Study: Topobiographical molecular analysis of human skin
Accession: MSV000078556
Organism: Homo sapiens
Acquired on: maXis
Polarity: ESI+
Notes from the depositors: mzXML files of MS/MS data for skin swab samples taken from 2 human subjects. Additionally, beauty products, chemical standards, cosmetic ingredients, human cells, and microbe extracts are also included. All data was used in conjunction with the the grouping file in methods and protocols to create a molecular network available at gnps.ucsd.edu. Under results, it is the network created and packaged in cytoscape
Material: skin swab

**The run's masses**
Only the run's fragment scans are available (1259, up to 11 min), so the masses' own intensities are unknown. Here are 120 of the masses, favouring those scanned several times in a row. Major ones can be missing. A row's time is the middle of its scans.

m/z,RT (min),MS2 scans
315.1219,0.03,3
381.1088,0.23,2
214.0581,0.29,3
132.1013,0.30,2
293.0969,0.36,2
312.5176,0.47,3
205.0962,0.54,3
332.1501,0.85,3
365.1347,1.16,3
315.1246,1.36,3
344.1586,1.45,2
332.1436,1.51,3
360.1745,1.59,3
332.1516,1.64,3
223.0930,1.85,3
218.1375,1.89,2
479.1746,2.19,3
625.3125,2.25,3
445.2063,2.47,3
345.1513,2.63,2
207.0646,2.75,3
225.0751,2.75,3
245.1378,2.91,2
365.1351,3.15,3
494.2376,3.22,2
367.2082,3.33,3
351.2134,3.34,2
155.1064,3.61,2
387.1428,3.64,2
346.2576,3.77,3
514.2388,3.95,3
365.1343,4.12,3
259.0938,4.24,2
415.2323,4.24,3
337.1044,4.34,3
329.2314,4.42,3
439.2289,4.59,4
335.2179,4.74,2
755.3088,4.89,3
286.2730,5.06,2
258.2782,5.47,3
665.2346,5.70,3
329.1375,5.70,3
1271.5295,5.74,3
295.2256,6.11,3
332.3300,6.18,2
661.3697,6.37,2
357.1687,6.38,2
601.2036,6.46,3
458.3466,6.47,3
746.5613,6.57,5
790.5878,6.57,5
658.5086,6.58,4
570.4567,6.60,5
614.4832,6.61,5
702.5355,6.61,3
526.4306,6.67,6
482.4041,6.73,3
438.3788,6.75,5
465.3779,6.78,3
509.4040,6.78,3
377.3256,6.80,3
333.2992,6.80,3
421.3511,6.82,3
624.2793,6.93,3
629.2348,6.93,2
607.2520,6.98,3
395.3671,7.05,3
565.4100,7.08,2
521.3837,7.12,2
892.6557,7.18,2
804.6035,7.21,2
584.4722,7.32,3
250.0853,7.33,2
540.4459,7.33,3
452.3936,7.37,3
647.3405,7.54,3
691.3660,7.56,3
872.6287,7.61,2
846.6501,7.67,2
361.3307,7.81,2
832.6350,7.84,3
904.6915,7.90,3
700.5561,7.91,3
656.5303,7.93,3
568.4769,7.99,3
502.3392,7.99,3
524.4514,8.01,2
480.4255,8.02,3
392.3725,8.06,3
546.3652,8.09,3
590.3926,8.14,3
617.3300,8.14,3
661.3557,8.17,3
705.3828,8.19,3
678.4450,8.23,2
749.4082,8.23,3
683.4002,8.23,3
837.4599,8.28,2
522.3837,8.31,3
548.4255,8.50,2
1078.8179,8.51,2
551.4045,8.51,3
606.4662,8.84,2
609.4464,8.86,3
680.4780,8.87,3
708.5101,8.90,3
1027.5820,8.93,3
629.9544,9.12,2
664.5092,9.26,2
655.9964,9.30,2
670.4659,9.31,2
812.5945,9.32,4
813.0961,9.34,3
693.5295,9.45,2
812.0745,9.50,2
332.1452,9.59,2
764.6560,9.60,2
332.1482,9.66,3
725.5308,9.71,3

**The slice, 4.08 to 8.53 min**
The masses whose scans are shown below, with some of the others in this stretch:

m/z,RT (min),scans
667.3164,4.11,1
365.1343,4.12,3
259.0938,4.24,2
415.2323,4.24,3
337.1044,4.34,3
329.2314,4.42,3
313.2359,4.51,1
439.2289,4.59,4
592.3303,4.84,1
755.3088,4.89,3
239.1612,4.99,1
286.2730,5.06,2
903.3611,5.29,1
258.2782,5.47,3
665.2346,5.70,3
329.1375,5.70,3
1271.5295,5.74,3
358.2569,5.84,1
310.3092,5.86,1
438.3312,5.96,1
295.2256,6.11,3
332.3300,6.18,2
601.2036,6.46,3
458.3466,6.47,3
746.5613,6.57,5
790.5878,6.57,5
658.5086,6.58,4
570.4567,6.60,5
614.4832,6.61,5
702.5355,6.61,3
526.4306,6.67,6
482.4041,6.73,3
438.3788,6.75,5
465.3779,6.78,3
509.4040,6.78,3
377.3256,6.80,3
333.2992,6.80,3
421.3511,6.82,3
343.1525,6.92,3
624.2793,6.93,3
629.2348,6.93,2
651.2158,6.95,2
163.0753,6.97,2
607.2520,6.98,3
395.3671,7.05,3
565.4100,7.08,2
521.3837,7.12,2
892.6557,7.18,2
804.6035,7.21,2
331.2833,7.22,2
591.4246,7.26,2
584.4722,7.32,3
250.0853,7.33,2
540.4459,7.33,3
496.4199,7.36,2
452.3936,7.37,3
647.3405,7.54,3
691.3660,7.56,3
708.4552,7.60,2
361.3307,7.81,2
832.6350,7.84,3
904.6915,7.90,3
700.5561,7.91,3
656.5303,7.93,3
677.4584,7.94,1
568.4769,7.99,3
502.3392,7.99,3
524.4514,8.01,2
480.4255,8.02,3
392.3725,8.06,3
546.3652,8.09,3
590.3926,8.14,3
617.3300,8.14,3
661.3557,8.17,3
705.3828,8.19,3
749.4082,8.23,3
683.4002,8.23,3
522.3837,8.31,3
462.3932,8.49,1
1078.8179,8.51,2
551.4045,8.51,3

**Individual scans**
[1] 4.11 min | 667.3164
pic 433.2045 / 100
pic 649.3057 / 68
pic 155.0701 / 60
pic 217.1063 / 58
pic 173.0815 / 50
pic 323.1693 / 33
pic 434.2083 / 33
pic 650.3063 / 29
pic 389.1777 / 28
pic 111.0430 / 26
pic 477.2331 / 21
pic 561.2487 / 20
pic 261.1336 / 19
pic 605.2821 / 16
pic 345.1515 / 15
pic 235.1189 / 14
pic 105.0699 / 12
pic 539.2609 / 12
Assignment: Tentative composition C38H43N4O7+. (p = 0.51).
Annotated peaks: 105.0699 C8H9+ | 111.0430 C6H7O2+ | 155.0701 C8H11O3+ | 323.1693 C15H23N4O4+ | 345.1515 C17H21N4O4+ | 561.2487 C34H33N4O4+ | 649.3057 C38H41N4O6+ (loss of H2O)

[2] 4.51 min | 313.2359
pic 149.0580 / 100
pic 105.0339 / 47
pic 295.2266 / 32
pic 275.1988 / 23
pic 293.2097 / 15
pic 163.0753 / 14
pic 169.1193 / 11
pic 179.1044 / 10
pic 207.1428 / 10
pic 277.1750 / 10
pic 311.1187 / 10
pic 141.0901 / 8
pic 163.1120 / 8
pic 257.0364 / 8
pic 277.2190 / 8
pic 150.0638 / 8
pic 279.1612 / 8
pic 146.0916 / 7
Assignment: Tentative composition C18H33O4+. (p = 0.68).
Annotated peaks: 105.0339 C7H5O+ | 141.0901 C8H13O2+ | 149.0580 C9H9O2+ | 163.0753 C10H11O2+ | 163.1120 C11H15O+ | 169.1193 C10H17O2+ | 295.2266 C18H31O3+ (loss of H2O)

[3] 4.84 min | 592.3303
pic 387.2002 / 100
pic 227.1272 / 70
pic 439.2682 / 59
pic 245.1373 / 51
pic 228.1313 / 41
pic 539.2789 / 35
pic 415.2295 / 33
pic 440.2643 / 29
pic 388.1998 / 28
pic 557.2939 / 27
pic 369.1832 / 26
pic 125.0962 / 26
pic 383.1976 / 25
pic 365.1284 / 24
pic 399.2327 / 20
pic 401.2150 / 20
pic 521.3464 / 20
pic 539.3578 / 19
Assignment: Tentative composition C28H50NO12+. Another ion of the same compound would help confirm this. (p = 0.78).
Annotated peaks: 125.0962 C8H13O+ | 227.1272 C12H19O4+ | 245.1373 C12H21O5+ | 387.2002 C19H31O8+ | 399.2327 C21H35O7+ | 401.2150 C20H33O8+ | 415.2295 C21H35O8+ | 439.2682 C24H39O7+ | 440.2643 C23H38NO7+ | 539.2789 C28H43O10+ (loss of 2 H2O + NH3) | 557.2939 C28H45O11+ (loss of H2O + NH3)

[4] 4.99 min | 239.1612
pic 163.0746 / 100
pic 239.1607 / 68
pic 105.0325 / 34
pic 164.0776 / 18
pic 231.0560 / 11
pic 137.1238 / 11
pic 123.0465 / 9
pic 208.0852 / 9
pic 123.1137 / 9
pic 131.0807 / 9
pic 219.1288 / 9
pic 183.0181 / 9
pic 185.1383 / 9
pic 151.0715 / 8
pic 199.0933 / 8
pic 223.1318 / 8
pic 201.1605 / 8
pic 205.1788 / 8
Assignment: Tentative composition C12H24NaO3+. Much of the strong signal is not assigned to this ion.

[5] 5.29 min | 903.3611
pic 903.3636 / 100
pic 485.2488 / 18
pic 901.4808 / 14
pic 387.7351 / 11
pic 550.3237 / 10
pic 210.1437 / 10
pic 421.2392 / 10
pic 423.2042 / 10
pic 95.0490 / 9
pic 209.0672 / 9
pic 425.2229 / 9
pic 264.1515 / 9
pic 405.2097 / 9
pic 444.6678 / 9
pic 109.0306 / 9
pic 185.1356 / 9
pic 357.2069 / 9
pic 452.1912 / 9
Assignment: Ion C40H64KO20+, likely [M+K]+ of C40H64O20; structure open. Another ion of the same compound would help confirm this. (p = 0.72).
Annotated peaks: 95.0490 C6H7O+ | 405.2097 C19H33O9+ | 903.3636 C40H64KO20+ precursor

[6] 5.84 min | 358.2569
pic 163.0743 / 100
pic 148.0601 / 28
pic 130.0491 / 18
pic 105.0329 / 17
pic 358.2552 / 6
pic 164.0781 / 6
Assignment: Ion C19H36NO5+, likely [M+H]+ of C19H35NO5; structure open. This scan alone may not settle the call. (p = 0.85).
Chance of each structure for C19H35NO5 [M+H]+: 0.42 2-(tetradecanoylamino)pentanedioic acid, CCCCCCCCCCCCCC(=O)NC(CCC(=O)O)C(=O)O | 0.58 something else
Annotated peaks: 105.0329 C7H5O+ | 130.0491 C5H8NO3+ | 148.0601 C5H10NO4+ | 163.0743 C10H11O2+ | 358.2552 C19H36NO5+ precursor

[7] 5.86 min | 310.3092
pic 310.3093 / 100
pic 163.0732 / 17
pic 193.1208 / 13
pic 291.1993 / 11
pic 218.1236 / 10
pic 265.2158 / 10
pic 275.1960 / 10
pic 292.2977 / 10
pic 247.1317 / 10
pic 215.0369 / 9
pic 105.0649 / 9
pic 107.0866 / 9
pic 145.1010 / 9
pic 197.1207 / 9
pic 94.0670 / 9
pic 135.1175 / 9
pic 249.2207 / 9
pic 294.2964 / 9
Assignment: Tentative composition C20H40NO+. Another ion of the same compound would help confirm this.

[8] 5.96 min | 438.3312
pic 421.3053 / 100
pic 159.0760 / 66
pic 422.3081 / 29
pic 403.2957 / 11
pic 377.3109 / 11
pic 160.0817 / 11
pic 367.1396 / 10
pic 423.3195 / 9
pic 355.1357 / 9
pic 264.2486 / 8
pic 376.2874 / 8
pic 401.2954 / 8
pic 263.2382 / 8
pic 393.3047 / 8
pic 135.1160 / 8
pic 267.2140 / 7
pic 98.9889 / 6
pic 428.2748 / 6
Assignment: Tentative composition C24H44N3O4+. (p = 0.57).
Annotated peaks: 135.1160 C10H15+ | 159.0760 C6H11N2O3+ | 263.2382 C18H31O+ | 377.3109 C23H41N2O2+ (loss of CH3NO2) | 393.3047 C23H41N2O3+ (loss of CH3NO) | 403.2957 C24H39N2O3+ (loss of H2O + NH3) | 421.3053 C24H41N2O4+ (loss of NH3)

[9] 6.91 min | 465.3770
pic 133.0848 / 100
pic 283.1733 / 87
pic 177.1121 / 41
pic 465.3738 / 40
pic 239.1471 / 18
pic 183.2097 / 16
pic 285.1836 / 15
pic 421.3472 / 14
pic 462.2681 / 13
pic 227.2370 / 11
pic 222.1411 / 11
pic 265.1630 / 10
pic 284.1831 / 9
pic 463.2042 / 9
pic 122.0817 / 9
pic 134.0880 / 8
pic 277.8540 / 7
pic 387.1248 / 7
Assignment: Tentative composition C25H53O7+. This scan alone may not settle the call. (p = 0.74).
Chance of each structure for C25H52O7 [M+H]+: 0.23 CCCCCCCCCCCCCOCCOCCOCCOCCOCCOCCO | 0.06 CCCCCCCCC(CCCC)OCCOCCOCCOCCOCCOCCO | 0.06 CCCCCCCC(CCCCC)OCCOCCOCCOCCOCCOCCO | 0.03 CC(C)CCCCCCCCCCOCCOCCOCCOCCOCCOCCO | 0.03 CCCCCCC(CCCCC)COCCOCCOCCOCCOCCOCCO | 0.59 something else
Annotated peaks: 183.2097 C13H27+ | 227.2370 C15H31O+ | 239.1471 C10H23O6+ | 265.1630 C12H25O6+ | 283.1733 C12H27O7+ | 421.3472 C23H49O6+ (loss of C2H4O) | 465.3738 C25H53O7+ precursor

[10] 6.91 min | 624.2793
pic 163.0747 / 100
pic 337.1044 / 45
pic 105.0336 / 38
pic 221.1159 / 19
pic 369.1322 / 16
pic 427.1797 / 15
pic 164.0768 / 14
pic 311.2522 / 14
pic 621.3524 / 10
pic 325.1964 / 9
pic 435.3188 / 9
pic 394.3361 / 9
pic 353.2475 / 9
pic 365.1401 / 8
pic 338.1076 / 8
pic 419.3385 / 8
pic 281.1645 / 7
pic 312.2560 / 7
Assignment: Ion C34H42NO10+, likely [M+NH4]+ of C34H38O10; structure open. (p = 0.91). Likely class: Benzene and substituted derivatives. This scan alone may not settle the call.
Annotated peaks: 105.0336 C7H5O+ | 163.0747 C10H11O2+ | 221.1159 C13H17O3+ | 337.1044 C20H17O5+ | 369.1322 C21H21O6+

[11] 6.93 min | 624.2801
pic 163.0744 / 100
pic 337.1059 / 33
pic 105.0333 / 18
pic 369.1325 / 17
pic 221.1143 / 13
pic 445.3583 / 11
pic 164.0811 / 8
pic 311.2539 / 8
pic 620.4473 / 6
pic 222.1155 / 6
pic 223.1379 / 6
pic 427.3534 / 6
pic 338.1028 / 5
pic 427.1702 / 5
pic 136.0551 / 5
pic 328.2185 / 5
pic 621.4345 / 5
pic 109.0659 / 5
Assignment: Ion C34H42NO10+, likely [M+NH4]+ of C34H38O10; structure open. This scan alone may not settle the call. (p = 0.88).
Annotated peaks: 105.0333 C7H5O+ | 109.0659 C7H9O+ | 163.0744 C10H11O2+ | 221.1143 C13H17O3+ | 337.1059 C20H17O5+ | 369.1325 C21H21O6+ | 427.1702 C24H27O7+

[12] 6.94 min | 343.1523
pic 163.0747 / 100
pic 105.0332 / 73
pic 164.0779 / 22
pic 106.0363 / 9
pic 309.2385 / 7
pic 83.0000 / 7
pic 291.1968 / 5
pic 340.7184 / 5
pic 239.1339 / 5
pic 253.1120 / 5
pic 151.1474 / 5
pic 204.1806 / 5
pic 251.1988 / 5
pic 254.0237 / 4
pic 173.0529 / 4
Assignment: Ion C20H23O5+, likely [M+H]+ of C20H22O5; structure open. This scan alone may not settle the call. (p = 0.78).
Chance of each structure for C20H22O5 [M+H]+: 0.31 Di(propylene glycol) dibenzoate, CC(COCC(C)OC(=O)c1ccccc1)OC(=O)c1ccccc1 | 0.14 2-(2-benzoyloxypropoxy)propyl benzoate, CC(COC(=O)c1ccccc1)OCC(C)OC(=O)c1ccccc1 | 0.06 3-(3-benzoyloxypropoxy)propyl benzoate, O=C(OCCCOCCCOC(=O)c1ccccc1)c1ccccc1 | 0.49 something else
Annotated peaks: 105.0332 C7H5O+ | 163.0747 C10H11O2+

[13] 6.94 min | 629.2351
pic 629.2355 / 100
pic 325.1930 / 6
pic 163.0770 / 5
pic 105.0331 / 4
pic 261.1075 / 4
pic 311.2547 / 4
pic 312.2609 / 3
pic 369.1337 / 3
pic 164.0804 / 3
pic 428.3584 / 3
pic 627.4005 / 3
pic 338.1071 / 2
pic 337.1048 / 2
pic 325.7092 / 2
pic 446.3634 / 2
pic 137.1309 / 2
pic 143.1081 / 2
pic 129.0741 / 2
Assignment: Elutes with scan 10, and together they fit one molecule, C34H38O10, as [M+NH4]+ there and [M+Na]+ here. Going by this scan only: Tentative composition C36H37O10+. Another ion of the same compound would help confirm this.

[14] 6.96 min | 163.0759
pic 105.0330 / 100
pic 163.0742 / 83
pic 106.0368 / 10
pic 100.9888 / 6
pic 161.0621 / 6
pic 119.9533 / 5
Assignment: Ion C10H11O2+, likely [M+H]+ of C10H10O2; structure open. (p = 0.78).
Chance of each structure for C10H10O2 [M+H]+: 0.34 Allyl benzoate, C=CCOC(=O)c1ccccc1 | 0.12 1-(7-methoxycyclohepta-1,3,4,6-tetraen-1-yl)ethanone, COC1=CC=C=CC=C1C(C)=O | 0.10 Benzoylacetone, CC(=O)CC(=O)c1ccccc1 | 0.44 something else
Annotated peaks: 105.0330 C7H5O+ (loss of C3H6O) | 163.0742 C10H11O2+ precursor

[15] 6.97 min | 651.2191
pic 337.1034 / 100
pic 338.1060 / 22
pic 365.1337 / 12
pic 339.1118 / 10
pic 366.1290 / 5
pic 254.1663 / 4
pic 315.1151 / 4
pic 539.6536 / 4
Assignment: Appears at about the same time as scan 10, and the two masses fit one molecule, C34H38O10, as [M+NH4]+ there and [M+2Na-H]+ here. Going by this scan only: Ion formula C36H36NaO10+; adduct and structure open. This scan alone may not settle the call. (p = 0.95)

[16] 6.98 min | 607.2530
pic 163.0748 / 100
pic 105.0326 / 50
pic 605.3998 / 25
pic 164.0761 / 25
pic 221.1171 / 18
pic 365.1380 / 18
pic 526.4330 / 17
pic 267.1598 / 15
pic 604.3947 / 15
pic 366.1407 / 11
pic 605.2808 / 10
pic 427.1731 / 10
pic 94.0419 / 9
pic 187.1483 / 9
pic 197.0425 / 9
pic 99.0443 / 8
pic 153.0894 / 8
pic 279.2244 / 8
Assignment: Comes out with scan 10, and together they fit one molecule, C34H38O10, as [M+NH4]+ there and [M+H]+ here. That would make the ion C34H39O10+.
Annotated peaks: 99.0443 C5H7O2+ | 105.0326 C7H5O+ | 153.0894 C9H13O2+ | 163.0748 C10H11O2+ | 187.1483 C14H19+ | 197.0425 C9H9O5+ | 221.1171 C13H17O3+ | 267.1598 C15H23O4+ | 427.1731 C24H27O7+

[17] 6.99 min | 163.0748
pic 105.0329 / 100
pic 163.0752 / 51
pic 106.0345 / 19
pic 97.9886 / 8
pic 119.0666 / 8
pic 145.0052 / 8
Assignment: Ion C10H11O2+, likely [M+H]+ of C10H10O2; structure open. (p = 0.78).
Chance of each structure for C10H10O2 [M+H]+: 0.34 Allyl benzoate, C=CCOC(=O)c1ccccc1 | 0.08 Benzoylacetone, CC(=O)CC(=O)c1ccccc1 | 0.06 cyclopropyl benzoate, O=C(OC1CC1)c1ccccc1 | 0.52 something else
Annotated peaks: 105.0329 C7H5O+ (loss of C3H6O) | 163.0752 C10H11O2+ precursor

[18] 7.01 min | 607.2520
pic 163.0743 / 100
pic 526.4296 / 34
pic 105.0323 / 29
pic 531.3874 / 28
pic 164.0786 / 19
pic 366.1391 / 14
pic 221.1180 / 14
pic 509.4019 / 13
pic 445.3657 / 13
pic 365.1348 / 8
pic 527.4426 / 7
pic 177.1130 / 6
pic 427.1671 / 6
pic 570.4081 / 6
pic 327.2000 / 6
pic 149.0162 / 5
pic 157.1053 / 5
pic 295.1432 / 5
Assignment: Comes out with scan 10, and together they fit one molecule, C34H38O10, as [M+NH4]+ there and [M+H]+ here. So this ion is probably C34H39O10+.
Annotated peaks: 105.0323 C7H5O+ | 163.0743 C10H11O2+ | 221.1180 C13H17O3+ | 295.1432 C23H19+ | 365.1348 C22H21O5+ | 427.1671 C31H23O2+

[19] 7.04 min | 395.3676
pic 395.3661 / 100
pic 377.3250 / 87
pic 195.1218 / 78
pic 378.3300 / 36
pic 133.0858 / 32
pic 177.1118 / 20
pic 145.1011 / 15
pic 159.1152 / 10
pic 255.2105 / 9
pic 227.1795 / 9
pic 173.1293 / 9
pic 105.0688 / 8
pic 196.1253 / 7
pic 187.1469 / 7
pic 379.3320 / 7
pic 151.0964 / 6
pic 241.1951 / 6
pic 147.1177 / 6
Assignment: Tentative composition C29H47+. This scan alone may not settle the call. Much of the strong signal is not assigned to this ion.

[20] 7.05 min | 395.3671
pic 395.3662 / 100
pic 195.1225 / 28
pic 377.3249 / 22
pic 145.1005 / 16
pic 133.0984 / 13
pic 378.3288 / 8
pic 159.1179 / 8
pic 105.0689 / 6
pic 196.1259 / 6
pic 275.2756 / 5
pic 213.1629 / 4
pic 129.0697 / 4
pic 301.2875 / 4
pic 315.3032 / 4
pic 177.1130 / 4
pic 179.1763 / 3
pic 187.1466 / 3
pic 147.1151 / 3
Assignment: Tentative composition C29H47+. This scan alone may not settle the call.

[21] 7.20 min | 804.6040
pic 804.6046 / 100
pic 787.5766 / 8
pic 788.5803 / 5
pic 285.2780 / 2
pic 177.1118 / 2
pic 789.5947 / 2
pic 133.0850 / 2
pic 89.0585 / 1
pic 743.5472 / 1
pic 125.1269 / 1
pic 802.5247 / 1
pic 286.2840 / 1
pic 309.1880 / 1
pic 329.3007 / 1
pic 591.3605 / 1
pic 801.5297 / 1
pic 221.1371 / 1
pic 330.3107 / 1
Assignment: Ion C40H86NO14+, likely [M+NH4]+ of C40H82O14; structure open. (p = 0.89).
Chance of each structure for C40H82O14 [M+NH4]+: 0.41 CCCCCCCCCCCCCCOCCOCCOCCOCCOCCOCCOCCOCCOCCOCCOCCOCCOCCO | 0.59 something else
Annotated peaks: 89.0585 C4H9O2+ | 133.0850 C6H13O3+ | 177.1118 C8H17O4+ | 221.1371 C10H21O5+ | 285.2780 C18H37O2+ | 309.1880 C14H29O7+ | 329.3007 C20H41O3+ | 591.3605 C26H55O14+ | 743.5472 C38H79O13+ (loss of C2H7NO) | 787.5766 C40H83O14+ (loss of NH3) | 804.6046 C40H86NO14+ precursor

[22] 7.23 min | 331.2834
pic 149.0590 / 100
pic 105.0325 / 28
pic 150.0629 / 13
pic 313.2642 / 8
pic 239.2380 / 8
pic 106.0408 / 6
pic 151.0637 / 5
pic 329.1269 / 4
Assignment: Ion formula C19H39O4+; adduct and structure open. This scan alone may not settle the call.

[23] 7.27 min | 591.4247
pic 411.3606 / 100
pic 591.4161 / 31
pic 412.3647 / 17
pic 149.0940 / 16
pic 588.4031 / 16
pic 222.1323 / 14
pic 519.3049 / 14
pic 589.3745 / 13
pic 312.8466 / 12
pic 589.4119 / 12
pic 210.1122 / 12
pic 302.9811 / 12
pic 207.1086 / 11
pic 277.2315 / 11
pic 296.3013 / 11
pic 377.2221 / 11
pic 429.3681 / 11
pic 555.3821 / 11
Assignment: Tentative composition C35H59O7+. This scan alone may not settle the call.

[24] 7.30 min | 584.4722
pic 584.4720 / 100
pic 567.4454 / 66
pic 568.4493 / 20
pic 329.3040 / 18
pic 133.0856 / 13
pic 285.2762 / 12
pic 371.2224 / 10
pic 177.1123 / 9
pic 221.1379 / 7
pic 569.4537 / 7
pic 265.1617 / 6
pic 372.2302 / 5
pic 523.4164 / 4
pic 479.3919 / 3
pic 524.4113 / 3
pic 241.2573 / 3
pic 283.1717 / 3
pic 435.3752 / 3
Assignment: [M+NH4]+ of C30H62O9; a weak lead is CCCCCCCCCCCCCCOCCOCCOCCOCCOCCOCCOCCOCCO or something close to it. (p = 0.50).
Annotated peaks: 133.0856 C6H13O3+ | 177.1123 C8H17O4+ | 221.1379 C10H21O5+ | 265.1617 C12H25O6+ | 283.1717 C12H27O7+ | 285.2762 C18H37O2+ | 371.2224 C16H35O9+ | 479.3919 C26H55O7+ | 523.4164 C28H59O8+ (loss of C2H7NO) | 524.4113 C27H58NO8+ (loss of C3H8O) | 567.4454 C30H63O9+ (loss of NH3) | 584.4720 C30H66NO9+ precursor

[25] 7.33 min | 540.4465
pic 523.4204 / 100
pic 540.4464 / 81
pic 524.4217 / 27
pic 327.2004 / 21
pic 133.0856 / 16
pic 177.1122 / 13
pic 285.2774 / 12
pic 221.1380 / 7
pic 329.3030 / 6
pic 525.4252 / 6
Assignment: [M+NH4]+ of C28H58O8; a weak lead is CCCCCCCCCCCCCCOCCOCCOCCOCCOCCOCCOCCO or something close to it. (p = 0.65). Likely class: Organooxygen compounds.
Annotated peaks: 285.2774 C18H37O2+ | 327.2004 C14H31O8+ | 523.4204 C28H59O8+ (loss of NH3) | 540.4464 C28H62NO8+ precursor

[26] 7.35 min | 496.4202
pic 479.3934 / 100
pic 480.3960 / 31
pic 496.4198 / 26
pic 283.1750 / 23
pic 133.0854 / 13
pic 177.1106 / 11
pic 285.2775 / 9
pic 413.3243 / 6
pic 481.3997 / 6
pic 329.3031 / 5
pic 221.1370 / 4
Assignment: [M+NH4]+ of C26H54O7; a weak lead is 3,6,9,12,15,18-Hexaoxadotriacontan-1-ol, CCCCCCCCCCCCCCOCCOCCOCCOCCOCCOCCO or something close to it. (p = 0.66).
Annotated peaks: 283.1750 C12H27O7+ | 479.3934 C26H55O7+ (loss of NH3) | 496.4198 C26H58NO7+ precursor

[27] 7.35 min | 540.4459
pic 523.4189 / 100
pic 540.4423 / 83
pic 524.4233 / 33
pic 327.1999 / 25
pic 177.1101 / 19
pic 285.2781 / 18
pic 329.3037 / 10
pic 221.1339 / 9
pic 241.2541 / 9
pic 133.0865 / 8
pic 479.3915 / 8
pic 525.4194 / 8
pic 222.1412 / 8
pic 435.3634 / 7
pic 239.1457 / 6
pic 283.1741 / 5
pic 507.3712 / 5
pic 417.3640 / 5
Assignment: [M+NH4]+ of C28H58O8; a weak lead is CCCCCCCCCCCCCCOCCOCCOCCOCCOCCOCCOCCO or something close to it. (p = 0.61).
Annotated peaks: 239.1457 C10H23O6+ | 241.2541 C16H33O+ | 283.1741 C12H27O7+ | 285.2781 C18H37O2+ | 327.1999 C14H31O8+ | 435.3634 C24H51O6+ | 479.3915 C26H55O7+ (loss of C2H7NO) | 523.4189 C28H59O8+ (loss of NH3) | 540.4423 C28H62NO8+ precursor

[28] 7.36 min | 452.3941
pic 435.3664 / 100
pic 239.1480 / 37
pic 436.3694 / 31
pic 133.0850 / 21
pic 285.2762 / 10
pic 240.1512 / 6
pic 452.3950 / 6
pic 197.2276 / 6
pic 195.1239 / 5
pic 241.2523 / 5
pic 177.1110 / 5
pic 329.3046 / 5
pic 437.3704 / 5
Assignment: [M+NH4]+ of C24H50O6; a weak lead is CCCCCCCCCCCCCCOCCOCCOCCOCCOCCO or something close to it. (p = 0.50). Likely class: Organooxygen compounds.
Annotated peaks: 197.2276 C14H29+ | 239.1480 C10H23O6+ | 241.2523 C16H33O+ | 435.3664 C24H51O6+ (loss of NH3) | 452.3950 C24H54NO6+ precursor

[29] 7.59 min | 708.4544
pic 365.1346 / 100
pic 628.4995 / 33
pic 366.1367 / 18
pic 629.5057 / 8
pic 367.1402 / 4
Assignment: Tentative composition C32H70NO13S+. Another ion of the same compound would help confirm this.

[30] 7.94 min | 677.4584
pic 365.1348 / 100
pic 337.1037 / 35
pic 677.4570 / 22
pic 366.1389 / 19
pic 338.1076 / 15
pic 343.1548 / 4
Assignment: Tentative composition C34H70KO10+. Another ion of the same compound would help confirm this. (p = 0.61)

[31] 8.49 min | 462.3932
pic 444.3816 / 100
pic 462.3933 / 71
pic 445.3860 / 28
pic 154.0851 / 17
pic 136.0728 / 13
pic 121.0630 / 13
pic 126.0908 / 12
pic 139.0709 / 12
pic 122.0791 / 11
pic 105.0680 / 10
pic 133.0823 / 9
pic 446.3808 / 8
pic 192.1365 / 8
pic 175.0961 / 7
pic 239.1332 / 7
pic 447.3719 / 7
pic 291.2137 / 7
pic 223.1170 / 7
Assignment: Tentative composition C29H52NO3+. (p = 0.74).
Annotated peaks: 105.0680 C8H9+ | 121.0630 C8H9O+ | 122.0791 C4H12NO3+ | 126.0908 C7H12NO+ | 154.0851 C8H12NO2+ | 192.1365 C12H18NO+ | 444.3816 C29H50NO2+ (loss of H2O) | 462.3933 C29H52NO3+ precursor

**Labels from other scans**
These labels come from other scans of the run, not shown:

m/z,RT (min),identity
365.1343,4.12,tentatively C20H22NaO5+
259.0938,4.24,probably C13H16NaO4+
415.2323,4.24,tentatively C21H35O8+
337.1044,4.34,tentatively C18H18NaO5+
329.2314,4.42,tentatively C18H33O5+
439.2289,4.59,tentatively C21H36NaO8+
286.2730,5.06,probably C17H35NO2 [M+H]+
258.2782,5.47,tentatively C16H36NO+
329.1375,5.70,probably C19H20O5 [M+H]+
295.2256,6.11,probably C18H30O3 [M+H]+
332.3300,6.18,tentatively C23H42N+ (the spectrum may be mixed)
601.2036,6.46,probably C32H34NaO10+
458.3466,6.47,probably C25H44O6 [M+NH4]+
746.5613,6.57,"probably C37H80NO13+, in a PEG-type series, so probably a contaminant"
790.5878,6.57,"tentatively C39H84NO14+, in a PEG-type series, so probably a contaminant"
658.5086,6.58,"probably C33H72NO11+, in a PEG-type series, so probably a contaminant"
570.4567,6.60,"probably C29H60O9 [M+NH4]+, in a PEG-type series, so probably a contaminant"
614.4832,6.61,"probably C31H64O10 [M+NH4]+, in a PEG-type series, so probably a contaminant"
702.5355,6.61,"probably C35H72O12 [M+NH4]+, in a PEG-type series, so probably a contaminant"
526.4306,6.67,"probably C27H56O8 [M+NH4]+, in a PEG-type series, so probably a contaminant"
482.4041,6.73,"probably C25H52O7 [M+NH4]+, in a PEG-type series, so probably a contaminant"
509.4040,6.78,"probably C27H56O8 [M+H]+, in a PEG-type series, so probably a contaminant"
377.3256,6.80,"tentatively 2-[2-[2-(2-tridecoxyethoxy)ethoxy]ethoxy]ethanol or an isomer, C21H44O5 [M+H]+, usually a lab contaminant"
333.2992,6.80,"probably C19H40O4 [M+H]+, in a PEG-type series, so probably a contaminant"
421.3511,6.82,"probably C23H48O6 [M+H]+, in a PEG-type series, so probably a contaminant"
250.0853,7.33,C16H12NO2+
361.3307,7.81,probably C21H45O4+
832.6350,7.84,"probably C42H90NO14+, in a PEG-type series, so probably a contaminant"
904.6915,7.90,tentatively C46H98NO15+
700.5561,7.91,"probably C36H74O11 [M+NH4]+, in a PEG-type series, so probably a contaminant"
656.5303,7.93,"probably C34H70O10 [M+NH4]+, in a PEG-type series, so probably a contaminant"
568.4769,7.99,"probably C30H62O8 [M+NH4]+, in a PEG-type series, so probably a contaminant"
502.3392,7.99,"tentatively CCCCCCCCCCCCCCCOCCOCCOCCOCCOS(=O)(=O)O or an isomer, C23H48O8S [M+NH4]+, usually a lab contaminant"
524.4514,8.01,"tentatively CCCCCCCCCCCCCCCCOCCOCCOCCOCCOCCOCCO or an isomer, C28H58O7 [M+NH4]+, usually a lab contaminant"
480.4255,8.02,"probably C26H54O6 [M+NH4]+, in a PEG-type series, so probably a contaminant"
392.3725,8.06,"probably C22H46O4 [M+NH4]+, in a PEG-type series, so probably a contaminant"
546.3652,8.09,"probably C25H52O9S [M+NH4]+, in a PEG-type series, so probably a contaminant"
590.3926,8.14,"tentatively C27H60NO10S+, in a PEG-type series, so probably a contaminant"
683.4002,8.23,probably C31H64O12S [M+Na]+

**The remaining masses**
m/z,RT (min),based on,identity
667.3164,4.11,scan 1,tentatively C38H43N4O7+
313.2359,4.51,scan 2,tentatively C18H33O4+
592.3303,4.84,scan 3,tentatively C28H50NO12+
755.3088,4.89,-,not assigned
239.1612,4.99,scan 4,tentatively C12H24NaO3+ (the spectrum may be mixed)
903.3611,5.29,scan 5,probably C40H64O20 [M+K]+
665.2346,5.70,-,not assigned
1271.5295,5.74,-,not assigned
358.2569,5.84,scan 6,probably C19H35NO5 [M+H]+
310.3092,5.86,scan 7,tentatively C20H40NO+
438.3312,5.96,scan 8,tentatively C24H44N3O4+
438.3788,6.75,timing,"probably [M+NH4]+ of the molecule that gives 421.3511 (C23H48O6), in a PEG-type series, so probably a contaminant"
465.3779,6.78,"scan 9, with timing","probably [M+H]+ of the molecule that gives 482.4041 (C25H52O7), in a PEG-type series, so probably a contaminant"
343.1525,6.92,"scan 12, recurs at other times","probably C20H22O5 [M+H]+ (perhaps background, or a peak's tail)"
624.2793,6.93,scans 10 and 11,probably C34H38O10 [M+NH4]+
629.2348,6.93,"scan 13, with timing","tentatively C36H37O10+, though it may just be [M+Na]+ of the molecule that gives 624.2793 (C34H38O10)"
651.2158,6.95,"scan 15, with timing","probably C36H36NaO10+, though it may just be [M+2Na-H]+ of the molecule that gives 624.2793 (C34H38O10)"
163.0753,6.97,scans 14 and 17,probably C10H10O2 [M+H]+
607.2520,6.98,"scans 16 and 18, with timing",probably [M+H]+ of the molecule that gives 624.2793 (C34H38O10)
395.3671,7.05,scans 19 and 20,tentatively C29H47+ (the spectrum may be mixed)
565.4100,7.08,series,"probably an ethoxylated polymer, one of a series 44.026 Da apart in neutral mass"
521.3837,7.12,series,"probably an ethoxylated polymer, one of a series 44.026 Da apart in neutral mass"
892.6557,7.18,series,"probably an ethoxylated polymer, one of a series 44.026 Da apart in neutral mass"
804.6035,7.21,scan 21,"probably C40H82O14 [M+NH4]+, in a PEG-type series, so probably a contaminant"
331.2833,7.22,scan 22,probably C19H39O4+
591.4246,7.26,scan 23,tentatively C35H59O7+
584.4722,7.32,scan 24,"tentatively CCCCCCCCCCCCCCOCCOCCOCCOCCOCCOCCOCCOCCO or an isomer, C30H62O9 [M+NH4]+, usually a lab contaminant"
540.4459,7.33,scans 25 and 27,"tentatively CCCCCCCCCCCCCCOCCOCCOCCOCCOCCOCCOCCO or an isomer, C28H58O8 [M+NH4]+, usually a lab contaminant"
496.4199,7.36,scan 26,"tentatively 3,6,9,12,15,18-Hexaoxadotriacontan-1-ol or an isomer, C26H54O7 [M+NH4]+, usually a lab contaminant"
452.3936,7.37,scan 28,"tentatively CCCCCCCCCCCCCCOCCOCCOCCOCCOCCO or an isomer, C24H50O6 [M+NH4]+, usually a lab contaminant"
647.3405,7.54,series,"probably an ethoxylated polymer, one of a series 44.026 Da apart in neutral mass"
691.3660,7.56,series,"probably an ethoxylated polymer, one of a series 44.026 Da apart in neutral mass"
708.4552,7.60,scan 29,"tentatively C32H70NO13S+, in a PEG-type series, so probably a contaminant"
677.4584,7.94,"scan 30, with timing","probably [M+K]+ of the molecule that gives 656.5303 (C34H70O10), in a PEG-type series, so probably a contaminant"
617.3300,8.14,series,"probably an ethoxylated polymer, one of a series 44.026 Da apart in neutral mass"
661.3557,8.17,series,"probably an ethoxylated polymer, one of a series 44.026 Da apart in neutral mass"
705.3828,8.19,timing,probably [M+2Na-H]+ of the molecule that gives 683.4002 (C31H64O12S)
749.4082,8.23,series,"probably an ethoxylated polymer, one of a series 44.026 Da apart in neutral mass"
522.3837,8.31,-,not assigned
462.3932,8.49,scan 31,tentatively C29H52NO3+
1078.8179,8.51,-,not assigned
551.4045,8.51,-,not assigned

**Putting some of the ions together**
- At 6.73 min, 2 masses probably come from one molecule, C25H52O7, in a PEG-type series, so probably a contaminant: 482.4041 [M+NH4]+ and 465.3779 [M+H]+.
- At 6.82 min, 2 masses probably come from one molecule, C23H48O6, in a PEG-type series, so probably a contaminant: 421.3511 [M+H]+ and 438.3788 [M+NH4]+.
- At 6.93 min, 2 masses probably come from one molecule, C34H38O10: 624.2793 [M+NH4]+ and 607.2520 [M+H]+.
- At 7.93 min, 2 masses probably come from one molecule, C34H70O10, in a PEG-type series, so probably a contaminant: 656.5303 [M+NH4]+ and 677.4584 [M+K]+.
- At 8.23 min, 2 masses probably come from one molecule, C31H64O12S: 683.4002 [M+Na]+ and 705.3828 [M+2Na-H]+.